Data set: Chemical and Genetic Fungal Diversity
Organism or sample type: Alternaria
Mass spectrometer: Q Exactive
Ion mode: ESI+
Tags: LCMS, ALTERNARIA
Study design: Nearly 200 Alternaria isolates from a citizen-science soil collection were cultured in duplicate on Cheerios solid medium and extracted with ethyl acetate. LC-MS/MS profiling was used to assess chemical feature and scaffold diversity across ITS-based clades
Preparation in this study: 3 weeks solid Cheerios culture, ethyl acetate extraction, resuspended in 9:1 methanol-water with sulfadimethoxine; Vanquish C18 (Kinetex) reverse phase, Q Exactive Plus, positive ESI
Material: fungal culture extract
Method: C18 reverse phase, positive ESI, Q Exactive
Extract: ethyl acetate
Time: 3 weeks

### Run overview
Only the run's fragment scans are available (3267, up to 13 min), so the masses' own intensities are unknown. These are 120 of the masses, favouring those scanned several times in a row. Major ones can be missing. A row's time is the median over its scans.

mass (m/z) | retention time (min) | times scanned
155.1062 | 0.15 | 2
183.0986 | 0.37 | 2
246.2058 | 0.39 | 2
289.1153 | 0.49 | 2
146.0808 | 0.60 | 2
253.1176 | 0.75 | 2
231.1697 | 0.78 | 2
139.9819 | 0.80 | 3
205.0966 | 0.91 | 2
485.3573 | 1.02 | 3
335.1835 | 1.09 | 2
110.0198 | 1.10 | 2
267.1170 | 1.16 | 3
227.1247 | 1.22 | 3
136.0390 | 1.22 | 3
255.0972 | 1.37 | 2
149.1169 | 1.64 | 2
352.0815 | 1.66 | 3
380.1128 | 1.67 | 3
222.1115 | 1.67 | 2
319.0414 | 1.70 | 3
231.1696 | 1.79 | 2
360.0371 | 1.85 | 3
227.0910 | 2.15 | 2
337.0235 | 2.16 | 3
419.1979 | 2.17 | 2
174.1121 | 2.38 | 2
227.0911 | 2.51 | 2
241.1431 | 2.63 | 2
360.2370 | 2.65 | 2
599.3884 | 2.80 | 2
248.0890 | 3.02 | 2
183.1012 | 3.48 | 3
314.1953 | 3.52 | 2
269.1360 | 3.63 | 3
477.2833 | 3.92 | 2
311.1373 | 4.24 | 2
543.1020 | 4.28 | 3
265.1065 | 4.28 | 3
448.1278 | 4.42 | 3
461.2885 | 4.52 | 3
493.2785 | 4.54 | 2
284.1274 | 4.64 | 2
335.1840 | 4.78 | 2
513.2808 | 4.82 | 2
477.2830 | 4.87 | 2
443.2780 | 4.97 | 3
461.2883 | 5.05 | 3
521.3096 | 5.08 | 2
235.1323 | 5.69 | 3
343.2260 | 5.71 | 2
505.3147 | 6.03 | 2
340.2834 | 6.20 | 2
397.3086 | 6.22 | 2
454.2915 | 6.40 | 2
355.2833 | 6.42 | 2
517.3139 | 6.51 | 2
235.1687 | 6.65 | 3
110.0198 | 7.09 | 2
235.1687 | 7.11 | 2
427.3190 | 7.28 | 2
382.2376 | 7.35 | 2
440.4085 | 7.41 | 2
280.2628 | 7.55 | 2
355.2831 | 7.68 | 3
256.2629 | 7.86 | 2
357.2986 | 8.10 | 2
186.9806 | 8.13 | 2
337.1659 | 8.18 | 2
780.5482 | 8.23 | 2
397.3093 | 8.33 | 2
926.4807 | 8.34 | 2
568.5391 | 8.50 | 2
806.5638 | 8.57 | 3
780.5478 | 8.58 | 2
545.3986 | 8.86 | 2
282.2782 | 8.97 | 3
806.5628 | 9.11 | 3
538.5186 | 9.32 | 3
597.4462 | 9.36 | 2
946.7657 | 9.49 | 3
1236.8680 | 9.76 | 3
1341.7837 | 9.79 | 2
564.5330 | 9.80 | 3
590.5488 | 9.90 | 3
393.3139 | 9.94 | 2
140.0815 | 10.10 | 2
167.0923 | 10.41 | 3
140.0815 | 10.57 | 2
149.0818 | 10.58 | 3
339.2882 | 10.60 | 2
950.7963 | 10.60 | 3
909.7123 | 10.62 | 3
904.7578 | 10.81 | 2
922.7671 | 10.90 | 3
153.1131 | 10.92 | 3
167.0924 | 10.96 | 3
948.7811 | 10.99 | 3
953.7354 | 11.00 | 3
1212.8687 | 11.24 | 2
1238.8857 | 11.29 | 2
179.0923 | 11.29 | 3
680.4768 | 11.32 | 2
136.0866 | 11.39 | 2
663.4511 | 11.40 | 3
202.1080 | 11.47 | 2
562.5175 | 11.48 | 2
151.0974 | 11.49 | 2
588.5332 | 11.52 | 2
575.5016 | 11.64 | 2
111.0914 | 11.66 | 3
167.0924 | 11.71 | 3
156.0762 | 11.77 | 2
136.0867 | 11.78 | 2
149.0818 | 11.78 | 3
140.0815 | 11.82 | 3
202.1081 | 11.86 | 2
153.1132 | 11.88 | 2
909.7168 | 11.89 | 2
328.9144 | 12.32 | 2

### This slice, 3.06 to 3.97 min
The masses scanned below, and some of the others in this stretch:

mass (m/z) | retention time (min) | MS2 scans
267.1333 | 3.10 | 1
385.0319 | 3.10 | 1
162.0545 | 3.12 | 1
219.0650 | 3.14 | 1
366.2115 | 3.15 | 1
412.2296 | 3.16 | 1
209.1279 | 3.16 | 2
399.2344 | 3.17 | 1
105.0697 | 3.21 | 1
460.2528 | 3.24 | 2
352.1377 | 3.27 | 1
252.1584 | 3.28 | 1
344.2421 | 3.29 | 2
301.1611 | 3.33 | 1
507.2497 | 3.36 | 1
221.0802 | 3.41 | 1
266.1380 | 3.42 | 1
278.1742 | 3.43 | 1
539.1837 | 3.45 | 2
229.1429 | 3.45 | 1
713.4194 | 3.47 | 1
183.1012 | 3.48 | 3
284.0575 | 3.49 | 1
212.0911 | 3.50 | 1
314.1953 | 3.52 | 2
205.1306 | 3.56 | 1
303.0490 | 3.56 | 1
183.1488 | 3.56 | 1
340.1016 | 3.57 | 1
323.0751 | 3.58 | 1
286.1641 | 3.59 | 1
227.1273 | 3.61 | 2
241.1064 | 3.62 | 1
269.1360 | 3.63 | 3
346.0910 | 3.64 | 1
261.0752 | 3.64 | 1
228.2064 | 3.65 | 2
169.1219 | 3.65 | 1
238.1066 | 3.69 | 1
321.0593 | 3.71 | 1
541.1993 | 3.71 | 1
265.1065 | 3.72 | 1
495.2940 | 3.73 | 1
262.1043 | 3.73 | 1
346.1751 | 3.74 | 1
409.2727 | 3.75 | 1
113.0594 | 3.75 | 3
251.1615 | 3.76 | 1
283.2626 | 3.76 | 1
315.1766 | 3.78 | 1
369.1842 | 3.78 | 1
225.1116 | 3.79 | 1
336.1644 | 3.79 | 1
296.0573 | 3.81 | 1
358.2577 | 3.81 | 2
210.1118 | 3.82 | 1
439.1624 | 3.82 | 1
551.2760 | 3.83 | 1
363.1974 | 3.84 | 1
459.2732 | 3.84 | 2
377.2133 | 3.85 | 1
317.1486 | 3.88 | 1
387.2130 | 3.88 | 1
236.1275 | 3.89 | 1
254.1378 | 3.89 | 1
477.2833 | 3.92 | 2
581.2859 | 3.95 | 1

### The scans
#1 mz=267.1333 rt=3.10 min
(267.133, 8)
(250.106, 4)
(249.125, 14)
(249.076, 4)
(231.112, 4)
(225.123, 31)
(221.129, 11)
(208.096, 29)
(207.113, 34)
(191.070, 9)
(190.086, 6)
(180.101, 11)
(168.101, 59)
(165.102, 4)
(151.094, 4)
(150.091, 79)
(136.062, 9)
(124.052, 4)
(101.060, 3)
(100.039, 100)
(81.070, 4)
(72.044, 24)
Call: C13H19N2O4+; most likely C13H18N2O4 as [M+H]+. No structure assigned.
Peak assignments:
72.044 C3H6NO+ (loss of C10H13NO3)
100.039 C4H6NO2+ (loss of C9H13NO2)
150.091 C9H12NO+ (loss of C4H7NO3)
168.101 C9H14NO2+ (loss of C4H5NO2)
180.101 C10H14NO2+ (loss of C3H5NO2)
190.086 C11H12NO2+ (loss of C2H7NO2)
191.070 C11H11O3+ (loss of C2H8N2O)
207.113 C11H15N2O2+ (loss of C2H4O2)
208.096 C11H14NO3+ (loss of C2H5NO)
221.129 C12H17N2O2+ (loss of CH2O2)
225.123 C11H17N2O3+ (loss of C2H2O)
267.133 precursor

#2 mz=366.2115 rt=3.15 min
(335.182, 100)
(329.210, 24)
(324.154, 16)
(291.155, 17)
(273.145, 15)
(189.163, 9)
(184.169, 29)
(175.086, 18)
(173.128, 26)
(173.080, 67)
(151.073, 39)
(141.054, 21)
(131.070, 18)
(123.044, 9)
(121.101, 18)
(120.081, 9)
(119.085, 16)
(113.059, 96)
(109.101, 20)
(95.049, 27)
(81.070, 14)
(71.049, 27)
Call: Tentative composition C16H32NO8+. This ion alone may not settle the call.
Peak assignments:
71.049 C4H7O+
81.070 C6H9+
95.049 C6H7O+
109.101 C8H13+
113.059 C6H9O2+
119.085 C9H11+
120.081 C8H10N+
123.044 C7H7O2+
131.070 C6H11O3+
141.054 C7H9O3+
173.080 C8H13O4+ (loss of C8H19NO4)
184.169 C11H22NO+ (loss of C5H10O7)
189.163 C14H21+

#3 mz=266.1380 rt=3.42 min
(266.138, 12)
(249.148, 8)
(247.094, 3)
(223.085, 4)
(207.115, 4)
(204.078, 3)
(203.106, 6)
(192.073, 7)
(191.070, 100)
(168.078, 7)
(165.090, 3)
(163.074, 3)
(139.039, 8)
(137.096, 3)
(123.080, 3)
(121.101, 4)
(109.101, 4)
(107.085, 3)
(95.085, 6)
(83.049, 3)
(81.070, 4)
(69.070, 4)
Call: Composition C14H20NO4+; not identified further.
Peak assignments:
81.070 C6H9+ (loss of C8H11NO4)
95.085 C7H11+ (loss of C7H9NO4)
139.039 C7H7O3+ (loss of C7H13NO)
191.070 C11H11O3+ (loss of C3H9NO)
203.106 C13H15O2+ (loss of CH5NO2)
266.138 precursor

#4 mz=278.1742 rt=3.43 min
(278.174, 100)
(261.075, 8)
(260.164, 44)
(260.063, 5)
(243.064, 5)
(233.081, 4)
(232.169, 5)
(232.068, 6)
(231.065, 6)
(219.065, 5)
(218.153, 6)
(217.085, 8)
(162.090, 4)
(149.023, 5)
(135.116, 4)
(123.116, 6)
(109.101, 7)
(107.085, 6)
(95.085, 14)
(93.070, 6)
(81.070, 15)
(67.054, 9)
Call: C16H24NO3+; most likely C16H23NO3 as [M+H]+. No structure assigned.
Peak assignments:
67.054 C5H7+
81.070 C6H9+ (loss of C10H15NO3)
93.070 C7H9+ (loss of C9H15NO3)
95.085 C7H11+ (loss of C9H13NO3)
107.085 C8H11+ (loss of C8H13NO3)
109.101 C8H13+ (loss of C8H11NO3)
123.116 C9H15+ (loss of C7H9NO3)
135.116 C10H15+ (loss of C6H9NO3)
149.023 C8H5O3+ (loss of C8H19N)
162.090 C10H12NO+ (loss of C6H12O2)
218.153 C14H20NO+ (loss of C2H4O2)
232.169 C15H22NO+ (loss of CH2O2)
260.164 C16H22NO2+ (loss of H2O)
278.174 precursor

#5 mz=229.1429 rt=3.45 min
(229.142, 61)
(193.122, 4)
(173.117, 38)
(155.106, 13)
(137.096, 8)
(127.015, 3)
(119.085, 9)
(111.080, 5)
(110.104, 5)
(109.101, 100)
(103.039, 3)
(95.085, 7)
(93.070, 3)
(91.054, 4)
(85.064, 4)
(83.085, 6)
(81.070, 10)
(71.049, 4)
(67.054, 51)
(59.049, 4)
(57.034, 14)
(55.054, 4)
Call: C12H21O4+; most likely C12H20O4 as [M+H]+. No structure assigned.
Peak assignments:
57.034 C3H5O+ (loss of C9H16O3)
59.049 C3H7O+ (loss of C9H14O3)
67.054 C5H7+ (loss of C7H14O4)
81.070 C6H9+ (loss of C6H12O4)
83.085 C6H11+ (loss of C6H10O4)
95.085 C7H11+ (loss of C5H10O4)
109.101 C8H13+ (loss of C4H8O4)
111.080 C7H11O+ (loss of C5H10O3)
119.085 C9H11+
137.096 C9H13O+ (loss of C3H8O3)
155.106 C9H15O2+ (loss of C3H6O2)
173.117 C9H17O3+ (loss of C3H4O)
193.122 C12H17O2+ (loss of 2 H2O)
229.142 precursor

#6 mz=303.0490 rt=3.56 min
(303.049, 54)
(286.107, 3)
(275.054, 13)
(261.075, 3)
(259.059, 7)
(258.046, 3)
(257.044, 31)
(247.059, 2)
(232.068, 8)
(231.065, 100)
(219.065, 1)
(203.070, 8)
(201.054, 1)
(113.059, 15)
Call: Composition C15H11O7+; not identified further.
Peak assignments:
203.070 C12H11O3+ (loss of C3O4)
231.065 C13H11O4+ (loss of C2O3)
257.044 C14H9O5+ (loss of CH2O2)
259.059 C14H11O5+ (loss of CO2)
275.054 C14H11O6+ (loss of CO)
303.049 precursor

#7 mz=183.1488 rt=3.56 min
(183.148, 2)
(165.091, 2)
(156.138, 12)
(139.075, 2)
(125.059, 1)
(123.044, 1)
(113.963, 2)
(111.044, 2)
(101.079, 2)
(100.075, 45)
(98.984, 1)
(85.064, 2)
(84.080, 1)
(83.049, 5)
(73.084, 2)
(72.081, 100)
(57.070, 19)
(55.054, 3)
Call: Composition C10H19N2O+; not identified further.
Peak assignments:
57.070 C4H9+ (loss of C6H10N2O)
72.081 C4H10N+ (loss of C6H9NO)
83.049 C5H7O+ (loss of C5H12N2)
100.075 C5H10NO+ (loss of C5H9N)
156.138 C9H18NO+ (loss of HCN)
183.148 precursor

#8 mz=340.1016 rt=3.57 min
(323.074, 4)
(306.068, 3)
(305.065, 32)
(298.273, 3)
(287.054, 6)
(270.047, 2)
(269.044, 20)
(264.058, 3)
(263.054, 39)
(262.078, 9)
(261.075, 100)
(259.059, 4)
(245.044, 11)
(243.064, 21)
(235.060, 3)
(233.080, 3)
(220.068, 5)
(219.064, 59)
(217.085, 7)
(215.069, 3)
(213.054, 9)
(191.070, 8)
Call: Composition C15H18NO8+; not identified further.
Peak assignments:
191.070 C11H11O3+ (loss of C4H7NO5)
213.054 C13H9O3+
217.085 C13H13O3+ (loss of C2H5NO5)
219.064 C12H11O4+ (loss of C3H7NO4)
243.064 C14H11O4+
245.044 C13H9O5+
259.059 C14H11O5+
261.075 C14H13O5+ (loss of CH5NO3)
263.054 C13H11O6+ (loss of C2H7NO2)
269.044 C15H9O5+
287.054 C15H11O6+ (loss of 2 H2O + NH3)
305.065 C15H13O7+ (loss of H2O + NH3)
323.074 C15H15O8+ (loss of NH3)

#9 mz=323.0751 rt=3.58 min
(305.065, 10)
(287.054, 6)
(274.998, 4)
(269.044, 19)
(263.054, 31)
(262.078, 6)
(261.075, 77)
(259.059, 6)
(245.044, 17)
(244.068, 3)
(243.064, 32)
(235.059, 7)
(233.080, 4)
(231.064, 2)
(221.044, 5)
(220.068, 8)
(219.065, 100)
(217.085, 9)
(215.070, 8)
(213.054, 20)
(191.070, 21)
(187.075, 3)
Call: C15H15O8+; most likely C15H14O8 as [M+H]+. No structure assigned.
Ranked candidates for C15H14O8 [M+H]+:
COc1cc(O)c(C(=O)O)c(C2=CC(=O)OC2(C)CC(=O)O)c1: 0.32
COc1cc(O)c2c(c1)C1(CC(=O)O)OC(=O)CC1(C)OC2=O: 0.08
COc1cc(O)c2c(c1)C(=CC(=O)O)C(C)(CC(=O)O)OC2=O: 0.06
none of these: 0.54
Peak assignments:
191.070 C11H11O3+ (loss of C4H4O5)
213.054 C13H9O3+ (loss of C2H6O5)
215.070 C13H11O3+ (loss of C2H4O5)
217.085 C13H13O3+ (loss of C2H2O5)
219.065 C12H11O4+ (loss of C3H4O4)
221.044 C11H9O5+ (loss of C4H6O3)
233.080 C13H13O4+ (loss of C2H2O4)
235.059 C12H11O5+ (loss of C3H4O3)
243.064 C14H11O4+ (loss of CH4O4)
245.044 C13H9O5+ (loss of C2H6O3)
259.059 C14H11O5+ (loss of CH2O2 + H2O)
261.075 C14H13O5+ (loss of CH2O3)
263.054 C13H11O6+ (loss of C2H4O2)
269.044 C15H9O5+ (loss of 3 H2O)
287.054 C15H11O6+ (loss of 2 H2O)
305.065 C15H13O7+ (loss of H2O)

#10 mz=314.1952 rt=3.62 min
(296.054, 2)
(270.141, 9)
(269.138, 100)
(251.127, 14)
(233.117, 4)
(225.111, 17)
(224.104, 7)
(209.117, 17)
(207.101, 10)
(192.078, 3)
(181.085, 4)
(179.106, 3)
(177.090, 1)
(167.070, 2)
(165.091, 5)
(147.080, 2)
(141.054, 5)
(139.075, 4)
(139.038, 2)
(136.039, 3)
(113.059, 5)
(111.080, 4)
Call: Composition C16H28NO5+; not identified further.
Peak assignments:
113.059 C6H9O2+
141.054 C7H9O3+ (loss of C9H19NO2)
165.091 C10H13O2+ (loss of C6H15NO3)
181.085 C10H13O3+ (loss of C6H15NO2)
209.117 C12H17O3+ (loss of C4H11NO2)
225.111 C12H17O4+ (loss of C4H11NO)
251.127 C14H19O4+
269.138 C14H21O5+ (loss of C2H7N)

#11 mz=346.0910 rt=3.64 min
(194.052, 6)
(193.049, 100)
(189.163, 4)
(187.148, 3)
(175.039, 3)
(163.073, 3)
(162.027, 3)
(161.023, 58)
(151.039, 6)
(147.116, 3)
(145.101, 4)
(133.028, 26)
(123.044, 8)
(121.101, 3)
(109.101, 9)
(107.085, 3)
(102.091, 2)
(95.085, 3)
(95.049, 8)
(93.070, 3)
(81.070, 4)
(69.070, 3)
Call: Composition C17H16NO7+; not identified further.
Peak assignments:
81.070 C6H9+
95.049 C6H7O+
123.044 C7H7O2+
133.028 C8H5O2+
151.039 C8H7O3+ (loss of C9H9NO4)
161.023 C9H5O3+ (loss of C8H11NO4)
193.049 C10H9O4+ (loss of C7H7NO3)

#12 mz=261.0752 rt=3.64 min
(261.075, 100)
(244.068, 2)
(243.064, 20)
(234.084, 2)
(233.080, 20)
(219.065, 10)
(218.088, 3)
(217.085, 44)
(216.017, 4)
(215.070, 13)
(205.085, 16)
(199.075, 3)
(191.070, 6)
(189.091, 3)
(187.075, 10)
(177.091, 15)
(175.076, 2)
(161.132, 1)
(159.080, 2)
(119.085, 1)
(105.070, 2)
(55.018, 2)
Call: Composition C14H13O5+; not identified further.
Peak assignments:
177.091 C11H13O2+ (loss of C3O3)
187.075 C12H11O2+ (loss of C2H2O3)
189.091 C12H13O2+ (loss of C2O3)
191.070 C11H11O3+ (loss of C3H2O2)
199.075 C13H11O2+ (loss of CH2O3)
205.085 C12H13O3+ (loss of C2O2)
215.070 C13H11O3+ (loss of CH2O2)
217.085 C13H13O3+ (loss of CO2)
219.065 C12H11O4+ (loss of C2H2O)
233.080 C13H13O4+ (loss of CO)
243.064 C14H11O4+ (loss of H2O)
261.075 precursor

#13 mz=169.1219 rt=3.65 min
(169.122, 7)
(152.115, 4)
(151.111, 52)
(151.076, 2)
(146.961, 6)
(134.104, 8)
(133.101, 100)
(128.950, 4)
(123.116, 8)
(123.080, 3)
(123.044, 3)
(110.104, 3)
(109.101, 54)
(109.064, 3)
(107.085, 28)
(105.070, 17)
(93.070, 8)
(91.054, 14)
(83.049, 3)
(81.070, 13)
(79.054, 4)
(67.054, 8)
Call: Composition C10H17O2+; not identified further. Likely class: Lactones.
Peak assignments:
67.054 C5H7+ (loss of C5H10O2)
79.054 C6H7+ (loss of C4H10O2)
81.070 C6H9+ (loss of C4H8O2)
91.054 C7H7+
93.070 C7H9+ (loss of C3H8O2)
105.070 C8H9+
107.085 C8H11+ (loss of C2H6O2)
109.101 C8H13+ (loss of C2H4O2)
123.116 C9H15+ (loss of CH2O2)
133.101 C10H13+ (loss of 2 H2O)
151.111 C10H15O+ (loss of H2O)
169.122 precursor

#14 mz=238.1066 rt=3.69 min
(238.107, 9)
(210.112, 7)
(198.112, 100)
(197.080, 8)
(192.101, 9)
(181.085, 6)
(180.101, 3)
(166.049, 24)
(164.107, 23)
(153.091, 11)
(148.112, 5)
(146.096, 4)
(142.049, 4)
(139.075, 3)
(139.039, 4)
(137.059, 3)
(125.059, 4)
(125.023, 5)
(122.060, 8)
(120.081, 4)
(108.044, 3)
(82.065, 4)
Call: Composition C12H16NO4+; not identified further.
Ranked candidates for C12H15NO4 [M+H]+:
CC1OC(=O)C(n2c(C=O)ccc2CO)C1C: 0.10
none of these: 0.90
Peak assignments:
122.060 C7H8NO+ (loss of C5H8O3)
125.023 C6H5O3+ (loss of C6H11NO)
139.039 C7H7O3+ (loss of C5H9NO)
142.049 C6H8NO3+ (loss of C6H8O)
146.096 C10H12N+ (loss of C2H4O4)
148.112 C10H14N+ (loss of C2H2O4)
153.091 C9H13O2+ (loss of C3H3NO2)
164.107 C10H14NO+ (loss of C2H2O3)
166.049 C8H8NO3+ (loss of C4H8O)
181.085 C10H13O3+ (loss of C2H3NO)
192.101 C11H14NO2+ (loss of CH2O2)
197.080 C10H13O4+ (loss of C2H3N)
210.112 C11H16NO3+ (loss of CO)
238.107 precursor

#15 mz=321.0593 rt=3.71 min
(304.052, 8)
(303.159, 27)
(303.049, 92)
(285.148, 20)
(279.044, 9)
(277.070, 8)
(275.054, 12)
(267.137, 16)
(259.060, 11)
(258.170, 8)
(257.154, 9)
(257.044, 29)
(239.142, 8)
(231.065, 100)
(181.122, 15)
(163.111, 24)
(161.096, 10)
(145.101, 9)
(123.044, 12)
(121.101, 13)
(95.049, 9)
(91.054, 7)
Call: [M+H]+ of C15H12O8; a weak lead is alternarian acid, COc1cc(O)c(C(=O)O)c(-c2c(C)cc(C(=O)O)oc2=O)c1 or something close to it.
Peak assignments:
91.054 C7H7+
95.049 C6H7O+
123.044 C7H7O2+ (loss of C8H6O6)
231.065 C13H11O4+ (loss of C2H2O4)
257.044 C14H9O5+ (loss of CH2O2 + H2O)
259.060 C14H11O5+ (loss of CH2O3)
275.054 C14H11O6+ (loss of CH2O2)
277.070 C14H13O6+ (loss of CO2)
303.049 C15H11O7+ (loss of H2O)

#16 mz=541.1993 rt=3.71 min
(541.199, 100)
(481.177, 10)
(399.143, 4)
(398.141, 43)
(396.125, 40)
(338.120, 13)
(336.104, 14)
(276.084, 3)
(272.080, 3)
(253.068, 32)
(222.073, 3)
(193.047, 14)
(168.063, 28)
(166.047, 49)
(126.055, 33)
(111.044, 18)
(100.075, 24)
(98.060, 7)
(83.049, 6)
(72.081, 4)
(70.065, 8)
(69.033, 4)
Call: Mass differences fit C2H4O2 to 481.177, C8H13NO5 to 338.120. By mass alone: 126.055 C6H8NO2+, 111.044 C6H7O2+, 100.075 C5H10NO+, 98.060 C5H8NO+, 83.049 C5H7O+, 72.081 C4H10N+, 70.065 C4H8N+, 69.033 C4H5O+. No confident formula. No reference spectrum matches.

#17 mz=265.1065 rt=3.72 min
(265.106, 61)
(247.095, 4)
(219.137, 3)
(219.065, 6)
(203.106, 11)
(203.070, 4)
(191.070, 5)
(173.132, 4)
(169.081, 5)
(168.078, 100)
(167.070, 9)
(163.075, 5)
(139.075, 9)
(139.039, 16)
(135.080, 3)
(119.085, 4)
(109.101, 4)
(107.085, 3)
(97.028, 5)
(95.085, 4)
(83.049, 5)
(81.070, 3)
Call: Composition C14H17O5+; not identified further. Likely class: Pyrans.
Peak assignments:
83.049 C5H7O+ (loss of C9H10O4)
97.028 C5H5O2+ (loss of C9H12O3)
139.039 C7H7O3+ (loss of C7H10O2)
139.075 C8H11O2+ (loss of C6H6O3)
163.075 C10H11O2+ (loss of C4H6O3)
167.070 C9H11O3+ (loss of C5H6O2)
168.078 C9H12O3+•
191.070 C11H11O3+ (loss of C3H6O2)
203.106 C13H15O2+ (loss of CH2O3)
219.065 C12H11O4+ (loss of C2H6O)
265.106 precursor

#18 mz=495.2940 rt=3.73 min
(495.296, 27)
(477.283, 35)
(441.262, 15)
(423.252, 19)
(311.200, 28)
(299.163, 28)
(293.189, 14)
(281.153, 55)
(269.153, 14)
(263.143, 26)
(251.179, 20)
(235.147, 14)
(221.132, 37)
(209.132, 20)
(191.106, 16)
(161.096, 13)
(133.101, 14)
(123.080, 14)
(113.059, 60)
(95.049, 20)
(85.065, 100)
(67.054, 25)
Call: C27H43O8+; most likely C27H42O8 as [M+H]+. No structure assigned.
Peak assignments:
67.054 C5H7+
85.065 C5H9O+
95.049 C6H7O+
113.059 C6H9O2+
123.080 C8H11O+
133.101 C10H13+
161.096 C11H13O+
191.106 C12H15O2+
209.132 C16H17+
221.132 C17H17+
235.147 C18H19+
251.179 C19H23+
263.143 C19H19O+
269.153 C18H21O2+
423.252 C27H35O4+
441.262 C27H37O5+ (loss of 3 H2O)
477.283 C27H41O7+ (loss of H2O)
495.296 precursor

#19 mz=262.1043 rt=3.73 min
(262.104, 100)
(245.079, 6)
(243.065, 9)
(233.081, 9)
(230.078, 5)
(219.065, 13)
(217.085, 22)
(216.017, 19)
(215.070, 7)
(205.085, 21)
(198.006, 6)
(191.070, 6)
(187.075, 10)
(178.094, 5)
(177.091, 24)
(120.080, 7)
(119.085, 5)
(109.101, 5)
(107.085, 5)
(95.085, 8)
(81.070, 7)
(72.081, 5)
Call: C12H17NNaO4+; most likely C12H17NO4 as [M+Na]+. No structure assigned. A better scan would help confirm this.
Ranked candidates for C12H17NO4 [M+Na]+:
Dihydroisoflavipucine, Cc1cc2c(c(=O)[nH]1)OC(C(O)CC(C)C)O2: 0.14
none of these: 0.86
Peak assignments:
72.081 C4H10N+ (loss of C8H7NaO4)
81.070 C6H9+ (loss of C6H8NNaO4)
95.085 C7H11+ (loss of C5H6NNaO4)
107.085 C8H11+ (loss of C4H6NNaO4)
109.101 C8H13+ (loss of C4H4NNaO4)
119.085 C9H11+ (loss of C3H6NNaO4)
120.080 C8H10N+ (loss of C4H7NaO4)
177.091 C11H13O2+ (loss of CH4NNaO2)
187.075 C12H11O2+
191.070 C11H11O3+
205.085 C12H13O3+
230.078 C11H13NNaO3+ (loss of CH4O)
262.104 precursor

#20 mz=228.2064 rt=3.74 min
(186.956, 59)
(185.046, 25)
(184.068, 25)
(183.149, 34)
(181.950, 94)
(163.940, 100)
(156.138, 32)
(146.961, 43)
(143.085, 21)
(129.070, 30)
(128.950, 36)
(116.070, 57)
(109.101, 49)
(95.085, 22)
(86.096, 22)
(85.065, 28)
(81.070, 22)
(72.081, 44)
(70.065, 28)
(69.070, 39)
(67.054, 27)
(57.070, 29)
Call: Composition C12H26N3O+; not identified further. A better scan would help confirm this.

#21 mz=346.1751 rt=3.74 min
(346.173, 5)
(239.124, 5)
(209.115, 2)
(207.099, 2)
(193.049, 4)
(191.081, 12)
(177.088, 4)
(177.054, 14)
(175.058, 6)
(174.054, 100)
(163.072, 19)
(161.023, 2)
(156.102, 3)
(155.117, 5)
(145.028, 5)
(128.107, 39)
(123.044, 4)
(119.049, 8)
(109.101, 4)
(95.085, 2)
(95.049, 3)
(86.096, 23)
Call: C18H24N3O4+; most likely C18H23N3O4 as [M+H]+. No structure assigned.
Peak assignments:
86.096 C5H12N+
119.049 C8H7O+
128.107 C7H14NO+
145.028 C9H5O2+
155.117 C8H15N2O+ (loss of C10H9NO3)
174.054 C10H8NO2+ (loss of C8H16N2O2)
177.054 C10H9O3+ (loss of C8H15N3O)
191.081 C10H11N2O2+ (loss of C8H13NO2)
346.173 precursor

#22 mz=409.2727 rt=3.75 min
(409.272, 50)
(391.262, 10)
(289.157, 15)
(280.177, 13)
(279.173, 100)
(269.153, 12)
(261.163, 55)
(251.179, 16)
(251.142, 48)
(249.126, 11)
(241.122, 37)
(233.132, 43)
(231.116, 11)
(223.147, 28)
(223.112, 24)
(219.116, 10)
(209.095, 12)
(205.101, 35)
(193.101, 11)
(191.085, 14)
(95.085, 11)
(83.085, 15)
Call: Composition C27H37O3+; not identified further.
Peak assignments:
83.085 C6H11+
95.085 C7H11+
191.085 C15H11+
193.101 C15H13+
205.101 C16H13+
209.095 C15H13O+
219.116 C17H15+ (loss of C10H22O3)
223.112 C16H15O+ (loss of C11H22O2)
223.147 C17H19+ (loss of C10H18O3)
233.132 C18H17+ (loss of C9H20O3)
241.122 C16H17O2+ (loss of C11H20O)
249.126 C18H17O+ (loss of C9H20O2)
251.142 C18H19O+ (loss of C9H18O2)
251.179 C19H23+ (loss of C8H14O3)
261.163 C20H21+ (loss of C7H16O3)
269.153 C18H21O2+ (loss of C9H16O)
279.173 C20H23O+ (loss of C7H14O2)
391.262 C27H35O2+ (loss of H2O)
409.272 precursor

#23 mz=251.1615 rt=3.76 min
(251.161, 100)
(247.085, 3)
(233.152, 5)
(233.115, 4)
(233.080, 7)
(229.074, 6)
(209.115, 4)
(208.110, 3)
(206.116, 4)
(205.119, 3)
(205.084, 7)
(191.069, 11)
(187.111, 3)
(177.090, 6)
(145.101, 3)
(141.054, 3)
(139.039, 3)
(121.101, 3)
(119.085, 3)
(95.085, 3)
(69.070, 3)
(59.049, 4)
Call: Mass differences fit H2O to 233.152, C3H6 to 209.115, C2H6O to 205.119. By mass alone: 95.085 C7H11+, 69.070 C5H9+, 59.049 C3H7O+. No confident formula. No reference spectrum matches.

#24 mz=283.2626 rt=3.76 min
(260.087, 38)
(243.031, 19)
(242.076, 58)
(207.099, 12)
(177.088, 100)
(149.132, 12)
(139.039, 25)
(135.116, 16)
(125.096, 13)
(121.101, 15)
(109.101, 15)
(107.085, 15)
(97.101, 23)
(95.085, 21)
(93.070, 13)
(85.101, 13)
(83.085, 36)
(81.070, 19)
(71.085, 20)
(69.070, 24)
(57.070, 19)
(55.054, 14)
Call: Composition C18H35O2+; not identified further. Likely class: Fatty Acyls.
Peak assignments:
55.054 C4H7+
57.070 C4H9+
69.070 C5H9+
71.085 C5H11+
81.070 C6H9+
83.085 C6H11+
85.101 C6H13+ (loss of C12H22O2)
93.070 C7H9+
95.085 C7H11+ (loss of C11H24O2)
97.101 C7H13+ (loss of C11H22O2)
107.085 C8H11+
109.101 C8H13+ (loss of C10H22O2)
125.096 C8H13O+ (loss of C10H22O)
135.116 C10H15+
149.132 C11H17+

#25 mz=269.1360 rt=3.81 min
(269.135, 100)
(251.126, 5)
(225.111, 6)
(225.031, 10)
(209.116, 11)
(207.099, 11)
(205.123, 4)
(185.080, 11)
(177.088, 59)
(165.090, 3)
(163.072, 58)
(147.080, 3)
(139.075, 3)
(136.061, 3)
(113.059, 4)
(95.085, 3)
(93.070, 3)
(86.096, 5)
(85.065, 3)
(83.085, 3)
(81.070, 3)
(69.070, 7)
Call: Tentative composition C12H22NaO5+. This ion alone may not settle the call.
Peak assignments:
69.070 C5H9+
81.070 C6H9+ (loss of C6H13NaO5)
83.085 C6H11+ (loss of C6H11NaO5)
85.065 C5H9O+ (loss of C7H13NaO4)
93.070 C7H9+
95.085 C7H11+ (loss of C5H11NaO5)
113.059 C6H9O2+ (loss of C6H13NaO3)
139.075 C8H11O2+
147.080 C10H11O+
163.072 C8H12NaO2+ (loss of C4H10O3)
165.090 C10H13O2+
177.088 C9H14NaO2+ (loss of C3H8O3)
185.080 C9H13O4+
207.099 C10H16NaO3+ (loss of C2H6O2)
209.116 C12H17O3+
269.135 precursor

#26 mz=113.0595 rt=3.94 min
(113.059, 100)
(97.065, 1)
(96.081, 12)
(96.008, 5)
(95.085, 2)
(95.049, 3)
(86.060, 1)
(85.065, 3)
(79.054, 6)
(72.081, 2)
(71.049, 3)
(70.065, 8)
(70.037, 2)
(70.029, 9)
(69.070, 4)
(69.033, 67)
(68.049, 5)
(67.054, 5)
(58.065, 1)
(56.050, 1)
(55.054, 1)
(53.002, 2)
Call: By mass alone: 79.054 C6H7+, 70.029 C3H4NO+, 69.070 C5H9+, 69.033 C4H5O+, 68.049 C4H6N+, 67.054 C5H7+. No confident formula. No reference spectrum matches.

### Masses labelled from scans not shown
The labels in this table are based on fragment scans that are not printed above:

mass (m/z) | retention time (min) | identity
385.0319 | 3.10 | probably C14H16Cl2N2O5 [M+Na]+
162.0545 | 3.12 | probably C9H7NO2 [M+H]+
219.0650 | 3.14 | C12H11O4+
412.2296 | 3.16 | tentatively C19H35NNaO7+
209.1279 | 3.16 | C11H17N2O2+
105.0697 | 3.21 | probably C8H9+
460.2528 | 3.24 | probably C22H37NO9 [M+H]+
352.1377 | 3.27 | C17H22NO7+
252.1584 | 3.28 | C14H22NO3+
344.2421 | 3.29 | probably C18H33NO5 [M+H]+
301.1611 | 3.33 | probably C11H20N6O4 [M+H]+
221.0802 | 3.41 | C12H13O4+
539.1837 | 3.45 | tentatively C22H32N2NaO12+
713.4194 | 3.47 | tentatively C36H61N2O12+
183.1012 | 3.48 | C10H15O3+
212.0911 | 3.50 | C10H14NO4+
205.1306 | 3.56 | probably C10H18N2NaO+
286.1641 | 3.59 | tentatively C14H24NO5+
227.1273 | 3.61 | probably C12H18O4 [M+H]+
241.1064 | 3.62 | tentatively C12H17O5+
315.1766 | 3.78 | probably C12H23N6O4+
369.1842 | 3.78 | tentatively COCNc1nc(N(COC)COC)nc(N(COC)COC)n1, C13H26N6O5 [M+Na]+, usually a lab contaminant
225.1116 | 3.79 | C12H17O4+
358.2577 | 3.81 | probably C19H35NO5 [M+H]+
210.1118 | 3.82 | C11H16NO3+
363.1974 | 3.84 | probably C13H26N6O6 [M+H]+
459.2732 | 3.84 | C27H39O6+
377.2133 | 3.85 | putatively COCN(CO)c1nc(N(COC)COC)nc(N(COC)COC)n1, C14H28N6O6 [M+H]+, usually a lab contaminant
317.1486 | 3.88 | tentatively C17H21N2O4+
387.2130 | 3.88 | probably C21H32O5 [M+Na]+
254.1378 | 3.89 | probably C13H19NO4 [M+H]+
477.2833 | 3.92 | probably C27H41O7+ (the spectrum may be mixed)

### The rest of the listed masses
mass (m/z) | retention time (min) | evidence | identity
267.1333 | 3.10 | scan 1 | probably C13H18N2O4 [M+H]+
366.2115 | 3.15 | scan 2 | tentatively C16H32NO8+
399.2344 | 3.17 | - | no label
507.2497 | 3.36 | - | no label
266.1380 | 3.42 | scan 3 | C14H20NO4+
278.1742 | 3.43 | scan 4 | probably C16H23NO3 [M+H]+
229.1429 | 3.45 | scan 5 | probably C12H20O4 [M+H]+
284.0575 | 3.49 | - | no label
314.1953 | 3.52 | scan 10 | C16H28NO5+
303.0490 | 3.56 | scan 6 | C15H11O7+
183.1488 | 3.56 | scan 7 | C10H19N2O+
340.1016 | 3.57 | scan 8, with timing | probably [M+NH4]+ of the molecule that gives 323.0751 (C15H14O8)
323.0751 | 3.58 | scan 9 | probably C15H14O8 [M+H]+
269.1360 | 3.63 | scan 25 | tentatively C12H22NaO5+
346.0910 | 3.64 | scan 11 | C17H16NO7+
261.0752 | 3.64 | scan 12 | C14H13O5+
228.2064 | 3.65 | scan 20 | probably C12H26N3O+
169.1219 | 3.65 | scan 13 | C10H17O2+
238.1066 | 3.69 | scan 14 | C12H16NO4+
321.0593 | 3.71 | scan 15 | tentatively alternarian acid or an isomer, C15H12O8 [M+H]+
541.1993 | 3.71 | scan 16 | no label
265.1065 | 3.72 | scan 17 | C14H17O5+
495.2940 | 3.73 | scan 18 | probably C27H42O8 [M+H]+
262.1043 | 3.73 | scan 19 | probably C12H17NO4 [M+Na]+
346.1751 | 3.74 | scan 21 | probably C18H23N3O4 [M+H]+
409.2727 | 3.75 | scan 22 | C27H37O3+
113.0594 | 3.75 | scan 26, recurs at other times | no label (perhaps background, or a peak's tail)
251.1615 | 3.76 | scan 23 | no label
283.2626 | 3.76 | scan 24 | C18H35O2+
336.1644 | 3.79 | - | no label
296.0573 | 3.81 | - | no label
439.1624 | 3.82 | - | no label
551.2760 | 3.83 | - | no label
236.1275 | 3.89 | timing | probably [M+H-H2O]+ of the molecule that gives 254.1378 (C13H19NO4)
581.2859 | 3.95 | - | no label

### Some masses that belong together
- At 3.58 min, 2 masses probably come from one molecule, C15H14O8: 323.0751 [M+H]+ and 340.1016 [M+NH4]+.
- At 3.89 min, 2 masses probably come from one molecule, C13H19NO4: 254.1378 [M+H]+ and 236.1275 [M+H-H2O]+.